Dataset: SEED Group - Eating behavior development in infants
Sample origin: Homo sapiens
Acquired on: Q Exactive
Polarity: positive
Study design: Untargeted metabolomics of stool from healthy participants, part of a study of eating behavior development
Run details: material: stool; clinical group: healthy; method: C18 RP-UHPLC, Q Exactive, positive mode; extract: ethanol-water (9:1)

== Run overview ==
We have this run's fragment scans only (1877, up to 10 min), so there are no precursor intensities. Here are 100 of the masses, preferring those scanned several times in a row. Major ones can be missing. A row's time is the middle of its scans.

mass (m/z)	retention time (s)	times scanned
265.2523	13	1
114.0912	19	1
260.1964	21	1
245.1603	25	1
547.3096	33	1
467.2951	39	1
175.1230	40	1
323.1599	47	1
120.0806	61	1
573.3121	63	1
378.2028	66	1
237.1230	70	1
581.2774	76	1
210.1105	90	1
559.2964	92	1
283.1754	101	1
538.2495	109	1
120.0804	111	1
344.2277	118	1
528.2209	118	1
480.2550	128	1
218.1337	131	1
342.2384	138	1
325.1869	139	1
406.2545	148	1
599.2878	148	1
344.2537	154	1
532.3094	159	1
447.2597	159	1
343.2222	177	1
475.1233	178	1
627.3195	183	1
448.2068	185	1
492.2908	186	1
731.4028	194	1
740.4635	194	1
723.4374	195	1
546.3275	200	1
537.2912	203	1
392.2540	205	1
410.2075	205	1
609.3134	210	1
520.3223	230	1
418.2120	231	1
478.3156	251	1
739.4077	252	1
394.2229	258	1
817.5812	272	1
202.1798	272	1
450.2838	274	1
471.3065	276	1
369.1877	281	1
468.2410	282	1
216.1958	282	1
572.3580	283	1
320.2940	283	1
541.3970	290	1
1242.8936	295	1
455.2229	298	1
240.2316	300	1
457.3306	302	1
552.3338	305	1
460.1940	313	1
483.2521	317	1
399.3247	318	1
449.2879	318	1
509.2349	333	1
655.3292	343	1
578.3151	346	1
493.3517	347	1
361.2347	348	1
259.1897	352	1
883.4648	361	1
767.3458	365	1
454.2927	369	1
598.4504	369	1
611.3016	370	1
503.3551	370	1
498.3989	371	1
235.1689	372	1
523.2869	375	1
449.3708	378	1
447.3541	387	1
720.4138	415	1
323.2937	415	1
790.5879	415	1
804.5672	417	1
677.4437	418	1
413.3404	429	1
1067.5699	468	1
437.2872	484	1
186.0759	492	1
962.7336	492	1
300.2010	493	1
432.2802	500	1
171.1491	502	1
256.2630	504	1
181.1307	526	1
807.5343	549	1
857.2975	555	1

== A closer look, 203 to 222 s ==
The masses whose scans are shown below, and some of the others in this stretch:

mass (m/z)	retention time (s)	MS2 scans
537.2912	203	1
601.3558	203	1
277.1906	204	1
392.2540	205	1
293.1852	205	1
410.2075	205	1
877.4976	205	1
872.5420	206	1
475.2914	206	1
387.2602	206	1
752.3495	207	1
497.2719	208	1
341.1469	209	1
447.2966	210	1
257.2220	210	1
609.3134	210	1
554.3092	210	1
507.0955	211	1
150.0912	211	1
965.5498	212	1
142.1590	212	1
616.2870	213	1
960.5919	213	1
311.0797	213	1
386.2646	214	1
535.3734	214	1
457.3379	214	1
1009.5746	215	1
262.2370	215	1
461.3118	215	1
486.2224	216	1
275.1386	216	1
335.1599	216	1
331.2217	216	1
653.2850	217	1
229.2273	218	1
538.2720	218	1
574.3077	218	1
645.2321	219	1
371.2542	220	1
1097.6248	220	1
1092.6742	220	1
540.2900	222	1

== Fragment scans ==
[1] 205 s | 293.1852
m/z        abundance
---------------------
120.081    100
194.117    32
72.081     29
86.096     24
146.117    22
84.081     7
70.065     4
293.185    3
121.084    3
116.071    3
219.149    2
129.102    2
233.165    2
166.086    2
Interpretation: C16H25N2O3+; most likely C16H24N2O3 as [M+H]+. No structure assigned. Likely class: Carboxylic acids and derivatives.
Possible structures for C16H24N2O3 [M+H]+ (probability):
  COC(=O)C(CC(C)C)NC(=O)C(N)Cc1ccccc1, p=0.46
  COC(=O)C(Cc1ccccc1)NC(=O)C(N)CC(C)C, p=0.07
  CCC(C)C(NC(=O)C(N)Cc1ccccc1)C(=O)OC (in silico), p=0.03
  other, p=0.44
Annotated peaks:
  293.185 = C16H25N2O3+ precursor
  194.117 = C11H16NO2+ (C5H9NO lost)
  146.117 = C7H16NO2+ (C9H9NO lost)
  120.081 = C8H10N+ (C8H15NO3 lost)
  86.096 = C5H12N+
  84.081 = C5H10N+
  72.081 = C4H10N+
  70.065 = C4H8N+

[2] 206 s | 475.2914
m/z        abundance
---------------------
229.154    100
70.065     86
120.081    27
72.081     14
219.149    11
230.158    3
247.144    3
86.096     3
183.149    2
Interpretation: Composition C25H39N4O5+; not identified further. Likely class: Polypeptides.
Annotated peaks:
  229.154 = C11H21N2O3+
  219.149 = C13H19N2O+
  120.081 = C8H10N+
  72.081 = C4H10N+
  70.065 = C4H8N+

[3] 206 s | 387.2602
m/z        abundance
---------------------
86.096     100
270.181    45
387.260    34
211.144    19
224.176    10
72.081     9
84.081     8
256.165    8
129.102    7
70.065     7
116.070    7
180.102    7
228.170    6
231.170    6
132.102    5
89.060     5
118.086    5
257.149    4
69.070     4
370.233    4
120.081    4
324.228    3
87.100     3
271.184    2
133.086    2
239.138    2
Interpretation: C18H35N4O5+; most likely C18H34N4O5 as [M+H]+. No structure assigned. Likely class: Carboxylic acids and derivatives.
Annotated peaks:
  387.260 = C18H35N4O5+ precursor
  270.181 = C13H24N3O3+ (C5H11NO2 lost)
  257.149 = C12H21N2O4+ (C6H14N2O lost)
  256.165 = C12H22N3O3+ (C6H13NO2 lost)
  231.170 = C11H23N2O3+ (C7H12N2O2 lost)
  228.170 = C11H22N3O2+ (C7H13NO3 lost)
  224.176 = C12H22N3O+ (C6H13NO4 lost)
  211.144 = C11H19N2O2+ (C7H16N2O3 lost)
  180.102 = C10H14NO2+
  132.102 = C6H14NO2+
  129.102 = C6H13N2O+
  118.086 = C5H12NO2+
  116.070 = C5H10NO2+
  86.096 = C5H12N+
  84.081 = C5H10N+
  72.081 = C4H10N+
  70.065 = C4H8N+

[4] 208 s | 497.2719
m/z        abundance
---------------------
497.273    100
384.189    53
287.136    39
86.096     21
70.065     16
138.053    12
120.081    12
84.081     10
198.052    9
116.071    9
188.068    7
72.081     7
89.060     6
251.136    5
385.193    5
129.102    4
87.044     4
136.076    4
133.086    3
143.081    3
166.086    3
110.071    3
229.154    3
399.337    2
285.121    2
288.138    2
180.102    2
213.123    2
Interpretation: C25H38N4NaO5+; most likely C25H38N4O5 as [M+Na]+. No structure assigned. Likely class: Polypeptides.
Possible structures for C25H38N4O5 [M+Na]+ (probability):
  CCC(C)C(NC(=O)C1CCCN1C(=O)C(Cc1ccccc1)NC(=O)C(N)C(C)C)C(=O)O (in silico), p=0.07
  CC(C)CC(NC(=O)C1CCCN1C(=O)C(Cc1ccccc1)NC(=O)C(N)C(C)C)C(=O)O (in silico), p=0.06
  other, p=0.87
Annotated peaks:
  497.273 = C25H38N4NaO5+ precursor
  384.189 = C19H27N3NaO4+ (C6H11NO lost)
  285.121 = C14H18N2NaO3+
  251.136 = C11H20N2NaO3+
  229.154 = C11H21N2O3+
  198.052 = C10H9NNaO2+
  188.068 = C9H11NNaO2+
  166.086 = C9H12NO2+
  143.081 = C6H11N2O2+
  138.053 = C5H9NNaO2+
  136.076 = C8H10NO+
  129.102 = C6H13N2O+
  120.081 = C8H10N+
  116.071 = C5H10NO2+
  110.071 = C5H8N3+
  87.044 = C4H7O2+
  86.096 = C5H12N+
  84.081 = C5H10N+
  72.081 = C4H10N+
  70.065 = C4H8N+

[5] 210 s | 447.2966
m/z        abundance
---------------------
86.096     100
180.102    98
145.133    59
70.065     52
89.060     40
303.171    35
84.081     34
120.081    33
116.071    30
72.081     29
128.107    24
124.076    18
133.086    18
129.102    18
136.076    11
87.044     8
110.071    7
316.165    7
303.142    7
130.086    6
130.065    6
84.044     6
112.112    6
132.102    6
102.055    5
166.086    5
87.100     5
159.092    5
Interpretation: Low-mass fragments fit 145.133 C7H17N2O+, 136.076 C8H10NO+, 133.086 C6H13O3+, 132.102 C6H14NO2+, 130.065 C9H8N+, 129.102 C6H13N2O+, 128.107 C7H14NO+, 124.076 C7H10NO+, 120.081 C8H10N+, 116.071 C5H10NO2+, 112.112 C7H14N+, 102.055 C4H8NO2+, 89.060 C4H9O2+, 87.044 C4H7O2+, 86.096 C5H12N+, 84.081 C5H10N+, 84.044 C4H6NO+, 72.081 C4H10N+, 70.065 C4H8N+. Often a marker: 133.086 (polyethylene glycol unit), 120.081 (phenylalanine immonium), 89.060 (polyethylene glycol unit); isomers are possible.

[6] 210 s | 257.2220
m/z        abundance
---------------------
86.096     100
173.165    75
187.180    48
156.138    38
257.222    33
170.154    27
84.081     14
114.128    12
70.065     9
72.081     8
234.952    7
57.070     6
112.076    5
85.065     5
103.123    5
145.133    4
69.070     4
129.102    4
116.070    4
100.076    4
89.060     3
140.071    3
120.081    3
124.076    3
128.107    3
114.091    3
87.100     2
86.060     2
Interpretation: Composition C14H29N2O2+; not identified further. Likely class: Fatty Acyls.
Annotated peaks:
  257.222 = C14H29N2O2+ precursor
  187.180 = C10H23N2O+ (C4H6O lost)
  173.165 = C9H21N2O+ (C5H8O lost)
  170.154 = C10H20NO+ (C4H9NO lost)
  156.138 = C9H18NO+ (C5H11NO lost)
  145.133 = C7H17N2O+ (C7H12O lost)
  129.102 = C6H13N2O+ (C8H16O lost)
  114.128 = C7H16N+ (C7H13NO2 lost)
  112.076 = C6H10NO+ (C8H19NO lost)
  103.123 = C5H15N2+ (C9H14O2 lost)
  86.096 = C5H12N+ (C9H17NO2 lost)
  85.065 = C5H9O+ (C9H20N2O lost)
  84.081 = C5H10N+ (C9H19NO2 lost)
  72.081 = C4H10N+ (C10H19NO2 lost)
  70.065 = C4H8N+ (C10H21NO2 lost)
  69.070 = C5H9+ (C9H20N2O2 lost)
  57.070 = C4H9+

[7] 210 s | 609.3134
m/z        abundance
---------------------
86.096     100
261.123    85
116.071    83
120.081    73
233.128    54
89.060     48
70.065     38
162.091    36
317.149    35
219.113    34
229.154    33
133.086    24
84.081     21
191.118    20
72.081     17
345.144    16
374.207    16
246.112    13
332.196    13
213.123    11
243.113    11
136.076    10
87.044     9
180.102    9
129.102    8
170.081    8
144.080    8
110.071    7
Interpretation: Low-mass fragments fit 170.081 C8H12NO3+, 144.080 C10H10N+, 136.076 C8H10NO+, 133.086 C6H13O3+, 129.102 C6H13N2O+, 120.081 C8H10N+, 116.071 C5H10NO2+, 89.060 C4H9O2+, 87.044 C4H7O2+, 86.096 C5H12N+, 84.081 C5H10N+, 72.081 C4H10N+, 70.065 C4H8N+. Often a marker: 133.086 (polyethylene glycol unit), 120.081 (phenylalanine immonium), 89.060 (polyethylene glycol unit); isomers are possible.

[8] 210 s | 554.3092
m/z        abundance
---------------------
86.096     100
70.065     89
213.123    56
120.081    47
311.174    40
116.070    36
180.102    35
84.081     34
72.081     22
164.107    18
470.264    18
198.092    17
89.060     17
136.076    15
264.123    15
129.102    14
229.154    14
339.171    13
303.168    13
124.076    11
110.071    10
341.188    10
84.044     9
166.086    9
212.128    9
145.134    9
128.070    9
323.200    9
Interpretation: Low-mass fragments fit 164.107 C10H14NO+, 145.134 C7H17N2O+, 136.076 C8H10NO+, 129.102 C6H13N2O+, 128.070 C6H10NO2+, 124.076 C7H10NO+, 120.081 C8H10N+, 116.070 C5H10NO2+, 110.071 C5H8N3+, 89.060 C4H9O2+, 86.096 C5H12N+, 84.081 C5H10N+, 84.044 C4H6NO+, 72.081 C4H10N+, 70.065 C4H8N+. Often a marker: 120.081 (phenylalanine immonium), 89.060 (polyethylene glycol unit), 86.096 (leucine or isoleucine immonium); isomers are possible.

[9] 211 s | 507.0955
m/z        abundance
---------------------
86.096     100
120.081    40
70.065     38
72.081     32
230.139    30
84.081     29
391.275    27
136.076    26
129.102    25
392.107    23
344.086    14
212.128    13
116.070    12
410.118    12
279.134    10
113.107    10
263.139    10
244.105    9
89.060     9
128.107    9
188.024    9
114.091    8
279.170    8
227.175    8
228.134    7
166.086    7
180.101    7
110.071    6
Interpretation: Low-mass fragments fit 136.076 C8H10NO+, 129.102 C6H13N2O+, 128.107 C7H14NO+, 120.081 C8H10N+, 116.070 C5H10NO2+, 114.091 C6H12NO+, 113.107 C6H13N2+, 110.071 C5H8N3+, 89.060 C4H9O2+, 86.096 C5H12N+, 84.081 C5H10N+, 72.081 C4H10N+, 70.065 C4H8N+. Often a marker: 136.076 (tyrosine immonium), 120.081 (phenylalanine immonium), 86.096 (leucine or isoleucine immonium); isomers are possible.

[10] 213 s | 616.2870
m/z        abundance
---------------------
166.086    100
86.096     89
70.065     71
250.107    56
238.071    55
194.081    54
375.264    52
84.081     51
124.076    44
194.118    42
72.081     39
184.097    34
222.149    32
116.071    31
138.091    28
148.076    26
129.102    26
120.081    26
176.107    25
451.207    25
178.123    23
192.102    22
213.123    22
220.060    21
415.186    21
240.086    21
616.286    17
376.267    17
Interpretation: Low-mass fragments fit 138.091 C8H12NO+, 129.102 C6H13N2O+, 124.076 C7H10NO+, 120.081 C8H10N+, 116.071 C5H10NO2+, 86.096 C5H12N+, 84.081 C5H10N+, 72.081 C4H10N+, 70.065 C4H8N+. Often a marker: 120.081 (phenylalanine immonium), 86.096 (leucine or isoleucine immonium), 84.081 (lysine or pipecolate immonium); isomers are possible. Tentative formulas, best first: C29H47NO11P+, score 0.36.

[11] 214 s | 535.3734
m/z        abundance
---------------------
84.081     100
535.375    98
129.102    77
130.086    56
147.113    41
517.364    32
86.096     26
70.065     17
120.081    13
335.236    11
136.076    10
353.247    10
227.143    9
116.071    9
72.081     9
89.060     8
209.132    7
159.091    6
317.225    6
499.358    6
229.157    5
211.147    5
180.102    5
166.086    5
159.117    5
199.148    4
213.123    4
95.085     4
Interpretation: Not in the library, but it fragments like Lys-bMCA (CC(CCC(=O)NC(CCCCN)C(=O)O)C1CCC2C3C(O)C(O)C4CC(O)CCC4(C)C3CCC12C) offset by -2.0157 = -H2. Formula C30H50N2O6, [M+H]+. Treat the relationship as a lead only.
Annotated peaks:
  535.375 = C30H51N2O6+ precursor
  517.364 = C30H49N2O5+ (H2O lost)
  229.157 = C16H21O+
  227.143 = C16H19O+
  211.147 = C16H19+
  209.132 = C16H17+
  199.148 = C15H19+
  159.117 = C12H15+
  147.113 = C6H15N2O2+
  130.086 = C6H12NO2+
  129.102 = C6H13N2O+
  95.085 = C7H11+
  84.081 = C5H10N+

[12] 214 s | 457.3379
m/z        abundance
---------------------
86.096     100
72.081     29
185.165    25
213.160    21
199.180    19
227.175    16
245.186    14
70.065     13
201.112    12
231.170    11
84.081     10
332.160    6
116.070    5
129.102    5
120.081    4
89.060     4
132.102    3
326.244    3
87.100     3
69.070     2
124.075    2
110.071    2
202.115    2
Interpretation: C23H45N4O5+; most likely C23H44N4O5 as [M+H]+. No structure assigned.
Annotated peaks:
  245.186 = C12H25N2O3+
  231.170 = C11H23N2O3+
  227.175 = C12H23N2O2+
  213.160 = C11H21N2O2+
  201.112 = C10H17O4+
  199.180 = C11H23N2O+
  185.165 = C10H21N2O+
  129.102 = C6H13N2O+
  116.070 = C5H10NO2+
  86.096 = C5H12N+
  84.081 = C5H10N+
  72.081 = C4H10N+
  70.065 = C4H8N+

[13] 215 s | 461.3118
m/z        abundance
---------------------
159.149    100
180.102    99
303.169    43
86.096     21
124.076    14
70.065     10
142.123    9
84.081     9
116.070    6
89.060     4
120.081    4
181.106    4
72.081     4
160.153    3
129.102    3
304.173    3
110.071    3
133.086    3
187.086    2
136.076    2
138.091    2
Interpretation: Low-mass fragments fit 159.149 C8H19N2O+, 142.123 C8H16NO+, 124.076 C7H10NO+, 116.070 C5H10NO2+, 86.096 C5H12N+, 84.081 C5H10N+, 70.065 C4H8N+. Often a marker: 86.096 (leucine or isoleucine immonium); isomers are possible. Tentative formulas, best first: C25H41N4O4+, score 0.29.

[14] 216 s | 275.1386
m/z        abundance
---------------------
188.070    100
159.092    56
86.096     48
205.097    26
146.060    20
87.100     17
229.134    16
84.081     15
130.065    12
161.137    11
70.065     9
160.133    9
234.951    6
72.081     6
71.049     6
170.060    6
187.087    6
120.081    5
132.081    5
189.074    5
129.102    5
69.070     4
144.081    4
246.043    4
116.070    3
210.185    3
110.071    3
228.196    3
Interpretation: C15H19N2O3+; most likely C15H18N2O3 as [M+H]+. No structure assigned. Likely class: Carboxylic acids and derivatives.
Possible structures for C15H18N2O3 [M+H]+ (probability):
  3-(1H-indol-3-yl)-2-(2-methylpropanamido)propanoic acid, CC(C)C(=O)NC(Cc1c[nH]c2ccccc12)C(=O)O, p=0.07
  C4:0 N-Acyl Tryptophan, CCCC(=O)NC(Cc1c[nH]c2ccccc12)C(=O)O (in silico), p=0.05
  other, p=0.88
Annotated peaks:
  229.134 = C14H17N2O+ (CH2O2 lost)
  205.097 = C11H13N2O2+ (C4H6O lost)
  188.070 = C11H10NO2+ (C4H9NO lost)
  187.087 = C11H11N2O+ (C4H8O2 lost)
  170.060 = C11H8NO+ (C4H11NO2 lost)
  159.092 = C10H11N2+ (C5H8O3 lost)
  146.060 = C9H8NO+ (C6H11NO2 lost)
  144.081 = C10H10N+ (C5H9NO3 lost)
  132.081 = C9H10N+ (C6H9NO3 lost)
  130.065 = C9H8N+ (C6H11NO3 lost)
  129.102 = C6H13N2O+ (C9H6O2 lost)
  120.081 = C8H10N+ (C7H9NO3 lost)
  86.096 = C5H12N+ (C10H7NO3 lost)
  84.081 = C5H10N+ (C10H9NO3 lost)
  72.081 = C4H10N+
  71.049 = C4H7O+
  70.065 = C4H8N+
  69.070 = C5H9+

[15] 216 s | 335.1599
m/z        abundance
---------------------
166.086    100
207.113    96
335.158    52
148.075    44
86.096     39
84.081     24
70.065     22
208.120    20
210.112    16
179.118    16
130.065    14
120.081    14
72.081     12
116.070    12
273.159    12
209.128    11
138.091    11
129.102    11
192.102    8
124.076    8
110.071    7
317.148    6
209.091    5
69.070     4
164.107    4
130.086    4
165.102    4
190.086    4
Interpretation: Composition C17H23N2O5+; not identified further.
Annotated peaks:
  335.158 = C17H23N2O5+ precursor
  317.148 = C17H21N2O4+ (H2O lost)
  273.159 = C16H21N2O2+ (CH2O3 lost)
  210.112 = C11H16NO3+ (C6H7NO2 lost)
  209.128 = C11H17N2O2+ (C6H6O3 lost)
  209.091 = C10H13N2O3+ (C7H10O2 lost)
  208.120 = C11H16N2O2+•
  207.113 = C11H15N2O2+ (C6H8O3 lost)
  192.102 = C11H14NO2+ (C6H9NO3 lost)
  190.086 = C11H12NO2+ (C6H11NO3 lost)
  179.118 = C10H15N2O+ (C7H8O4 lost)
  166.086 = C9H12NO2+ (C8H11NO3 lost)
  165.102 = C9H13N2O+ (C8H10O4 lost)
  164.107 = C10H14NO+ (C7H9NO4 lost)
  148.075 = C9H10NO+ (C8H13NO4 lost)
  138.091 = C8H12NO+ (C9H11NO4 lost)
  130.086 = C6H12NO2+
  130.065 = C9H8N+
  129.102 = C6H13N2O+
  124.076 = C7H10NO+
  120.081 = C8H10N+
  116.070 = C5H10NO2+
  86.096 = C5H12N+
  84.081 = C5H10N+
  72.081 = C4H10N+
  70.065 = C4H8N+
  69.070 = C5H9+

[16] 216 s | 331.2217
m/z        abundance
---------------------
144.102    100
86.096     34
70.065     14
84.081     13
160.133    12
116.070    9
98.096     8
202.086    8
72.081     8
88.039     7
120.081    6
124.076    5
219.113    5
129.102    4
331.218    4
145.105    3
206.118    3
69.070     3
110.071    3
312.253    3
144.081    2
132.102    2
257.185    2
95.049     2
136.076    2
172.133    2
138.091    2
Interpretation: Low-mass fragments fit 160.133 C8H18NO2+, 144.102 C7H14NO2+, 124.076 C7H10NO+, 120.081 C8H10N+, 116.070 C5H10NO2+, 98.096 C6H12N+, 88.039 C3H6NO2+, 86.096 C5H12N+, 84.081 C5H10N+, 72.081 C4H10N+, 70.065 C4H8N+. Often a marker: 86.096 (leucine or isoleucine immonium); isomers are possible. Tentative formulas, best first: C16H31N2O5+, score 0.31.

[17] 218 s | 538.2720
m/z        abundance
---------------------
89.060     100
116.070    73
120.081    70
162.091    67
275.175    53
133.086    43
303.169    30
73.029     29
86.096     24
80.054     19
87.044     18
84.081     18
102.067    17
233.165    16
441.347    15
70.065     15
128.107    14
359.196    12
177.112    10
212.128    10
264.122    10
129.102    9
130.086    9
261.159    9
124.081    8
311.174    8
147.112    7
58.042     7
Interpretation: C26H40N3O9+; most likely C26H39N3O9 as [M+H]+. No structure assigned. Likely class: Carboxylic acids and derivatives.
Possible structures for C26H39N3O9 [M+H]+ (probability):
  CC(C)CC(NC(=O)C(Cc1ccccc1)NCC(=O)C(O)C(O)C(O)CO)C(=O)N1CCCC1C(=O)O (in silico), p=0.12
  CC(C)CC(NC(=O)C(Cc1ccccc1)NC1OC(CO)C(O)C(O)C1O)C(=O)N1CCCC1C(=O)O (in silico), p=0.03
  other, p=0.85
Annotated peaks:
  359.196 = C20H27N2O4+ (C6H13NO5 lost)
  311.174 = C19H23N2O2+
  303.169 = C17H23N2O3+
  275.175 = C16H23N2O2+
  264.122 = C14H18NO4+
  261.159 = C15H21N2O2+
  233.165 = C14H21N2O+
  212.128 = C11H18NO3+
  177.112 = C8H17O4+
  162.091 = C10H12NO+
  147.112 = C6H15N2O2+
  133.086 = C6H13O3+
  130.086 = C6H12NO2+
  129.102 = C6H13N2O+
  128.107 = C7H14NO+
  120.081 = C8H10N+
  116.070 = C5H10NO2+
  89.060 = C4H9O2+
  87.044 = C4H7O2+
  86.096 = C5H12N+
  84.081 = C5H10N+
  73.029 = C3H5O2+
  70.065 = C4H8N+

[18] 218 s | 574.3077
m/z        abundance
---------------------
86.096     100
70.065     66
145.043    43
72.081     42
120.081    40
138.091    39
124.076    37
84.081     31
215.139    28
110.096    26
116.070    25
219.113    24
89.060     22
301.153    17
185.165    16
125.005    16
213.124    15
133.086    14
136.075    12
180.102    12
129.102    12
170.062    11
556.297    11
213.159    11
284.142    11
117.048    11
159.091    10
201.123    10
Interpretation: Tentative composition C25H44N5O10+. This spectrum alone may not be enough to confirm it.
Annotated peaks:
  556.297 = C25H42N5O9+ (H2O lost)
  284.142 = C21H18N+
  219.113 = C12H15N2O2+
  215.139 = C10H19N2O3+
  213.159 = C11H21N2O2+
  213.124 = C10H17N2O3+
  201.123 = C9H17N2O3+
  185.165 = C10H21N2O+
  180.102 = C10H14NO2+
  159.091 = C10H11N2+
  138.091 = C8H12NO+
  136.075 = C8H10NO+
  133.086 = C6H13O3+
  129.102 = C6H13N2O+
  124.076 = C7H10NO+
  120.081 = C8H10N+
  116.070 = C5H10NO2+
  110.096 = C7H12N+
  89.060 = C4H9O2+
  86.096 = C5H12N+
  84.081 = C5H10N+
  72.081 = C4H10N+
  70.065 = C4H8N+

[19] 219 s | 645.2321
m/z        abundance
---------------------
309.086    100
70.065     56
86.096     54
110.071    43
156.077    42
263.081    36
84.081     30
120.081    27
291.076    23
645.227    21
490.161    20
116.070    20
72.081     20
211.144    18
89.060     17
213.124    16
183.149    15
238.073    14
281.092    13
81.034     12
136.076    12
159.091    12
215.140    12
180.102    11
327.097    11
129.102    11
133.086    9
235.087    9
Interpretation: Low-mass fragments fit 159.091 C10H11N2+, 156.077 C6H10N3O2+, 136.076 C8H10NO+, 120.081 C8H10N+, 116.070 C5H10NO2+, 110.071 C5H8N3+, 89.060 C4H9O2+, 86.096 C5H12N+, 84.081 C5H10N+, 81.034 C5H5O+, 72.081 C4H10N+, 70.065 C4H8N+. Often a marker: 120.081 (phenylalanine immonium), 110.071 (histidine immonium), 89.060 (polyethylene glycol unit); isomers are possible.

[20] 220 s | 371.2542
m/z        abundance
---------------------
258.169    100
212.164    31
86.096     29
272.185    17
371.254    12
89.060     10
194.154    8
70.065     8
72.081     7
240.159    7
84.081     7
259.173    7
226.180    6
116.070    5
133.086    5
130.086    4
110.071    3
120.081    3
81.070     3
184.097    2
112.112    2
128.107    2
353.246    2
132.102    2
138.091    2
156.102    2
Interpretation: Tentative formulas, best first: C19H35N2O5+, score 0.87. If right, neutral C19H34N2O5, [M+H]+. Assuming C19H35N2O5+: assigned product ions: 272.185 C14H26NO4+, 258.169 C13H24NO4+, 240.159 C13H22NO3+, 226.180 C13H24NO2+, 212.164 C12H22NO2+, 194.154 C12H20NO+, 130.086 C6H12NO2+, 116.070 C5H10NO2+, 86.096 C5H12N+, 84.081 C5H10N+, 72.081 C4H10N+, 70.065 C4H8N+.

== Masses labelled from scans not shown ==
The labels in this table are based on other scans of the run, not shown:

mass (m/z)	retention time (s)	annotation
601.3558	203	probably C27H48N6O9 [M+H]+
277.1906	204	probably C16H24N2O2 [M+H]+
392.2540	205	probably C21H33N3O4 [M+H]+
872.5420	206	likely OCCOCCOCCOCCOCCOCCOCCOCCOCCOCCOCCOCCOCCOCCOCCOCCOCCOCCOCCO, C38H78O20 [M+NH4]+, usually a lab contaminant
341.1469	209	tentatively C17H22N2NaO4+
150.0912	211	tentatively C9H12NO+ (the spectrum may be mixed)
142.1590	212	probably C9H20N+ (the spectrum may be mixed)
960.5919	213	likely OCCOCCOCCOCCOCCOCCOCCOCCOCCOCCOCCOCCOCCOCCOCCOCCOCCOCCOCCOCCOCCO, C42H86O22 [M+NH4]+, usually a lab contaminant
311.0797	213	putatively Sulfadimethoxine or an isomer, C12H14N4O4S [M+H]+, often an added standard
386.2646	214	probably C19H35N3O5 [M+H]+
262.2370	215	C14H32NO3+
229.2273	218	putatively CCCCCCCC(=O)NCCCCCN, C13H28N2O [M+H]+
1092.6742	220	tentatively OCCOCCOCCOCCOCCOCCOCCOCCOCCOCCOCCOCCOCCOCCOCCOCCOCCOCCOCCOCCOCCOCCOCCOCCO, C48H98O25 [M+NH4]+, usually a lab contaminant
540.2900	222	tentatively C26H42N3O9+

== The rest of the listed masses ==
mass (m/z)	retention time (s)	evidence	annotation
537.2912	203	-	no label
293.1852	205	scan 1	probably C16H24N2O3 [M+H]+
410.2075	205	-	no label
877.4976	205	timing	probably [M+Na]+ of the molecule that gives 872.5420 (C38H78O20), usually a lab contaminant
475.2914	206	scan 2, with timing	probably [M+H]+ of the molecule that gives 497.2719 (C25H38N4O5)
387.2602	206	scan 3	probably C18H34N4O5 [M+H]+
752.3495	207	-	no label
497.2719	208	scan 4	probably C25H38N4O5 [M+Na]+
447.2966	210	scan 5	no label
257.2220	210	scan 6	C14H29N2O2+
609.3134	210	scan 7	no label
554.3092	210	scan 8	no label
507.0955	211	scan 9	no label
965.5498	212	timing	probably [M+Na]+ of the molecule that gives 960.5919 (C42H86O22), usually a lab contaminant
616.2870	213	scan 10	no label
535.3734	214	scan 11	probably C30H50N2O6 [M+H]+
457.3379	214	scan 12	probably C23H44N4O5 [M+H]+
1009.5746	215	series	probably an ethoxylated polymer, one of a series with steps of C2H4O
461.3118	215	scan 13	no label
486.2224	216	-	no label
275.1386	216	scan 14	probably C15H18N2O3 [M+H]+
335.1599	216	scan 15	C17H23N2O5+
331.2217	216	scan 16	no label
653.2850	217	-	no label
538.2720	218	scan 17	probably C26H39N3O9 [M+H]+
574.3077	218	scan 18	tentatively C25H44N5O10+
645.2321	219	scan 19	no label
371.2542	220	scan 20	no label
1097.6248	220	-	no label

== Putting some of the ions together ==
- At 206 s, 2 masses probably come from one molecule, likely OCCOCCOCCOCCOCCOCCOCCOCCOCCOCCOCCOCCOCCOCCOCCOCCOCCOCCOCCO (C38H78O20), usually a lab contaminant: 872.5420 [M+NH4]+ and 877.4976 [M+Na]+.
- At 208 s, 2 masses probably come from one molecule, C25H38N4O5: 497.2719 [M+Na]+ and 475.2914 [M+H]+.
- At 213 s, 2 masses probably come from one molecule, likely OCCOCCOCCOCCOCCOCCOCCOCCOCCOCCOCCOCCOCCOCCOCCOCCOCCOCCOCCOCCOCCO (C42H86O22), usually a lab contaminant: 960.5919 [M+NH4]+ and 965.5498 [M+Na]+.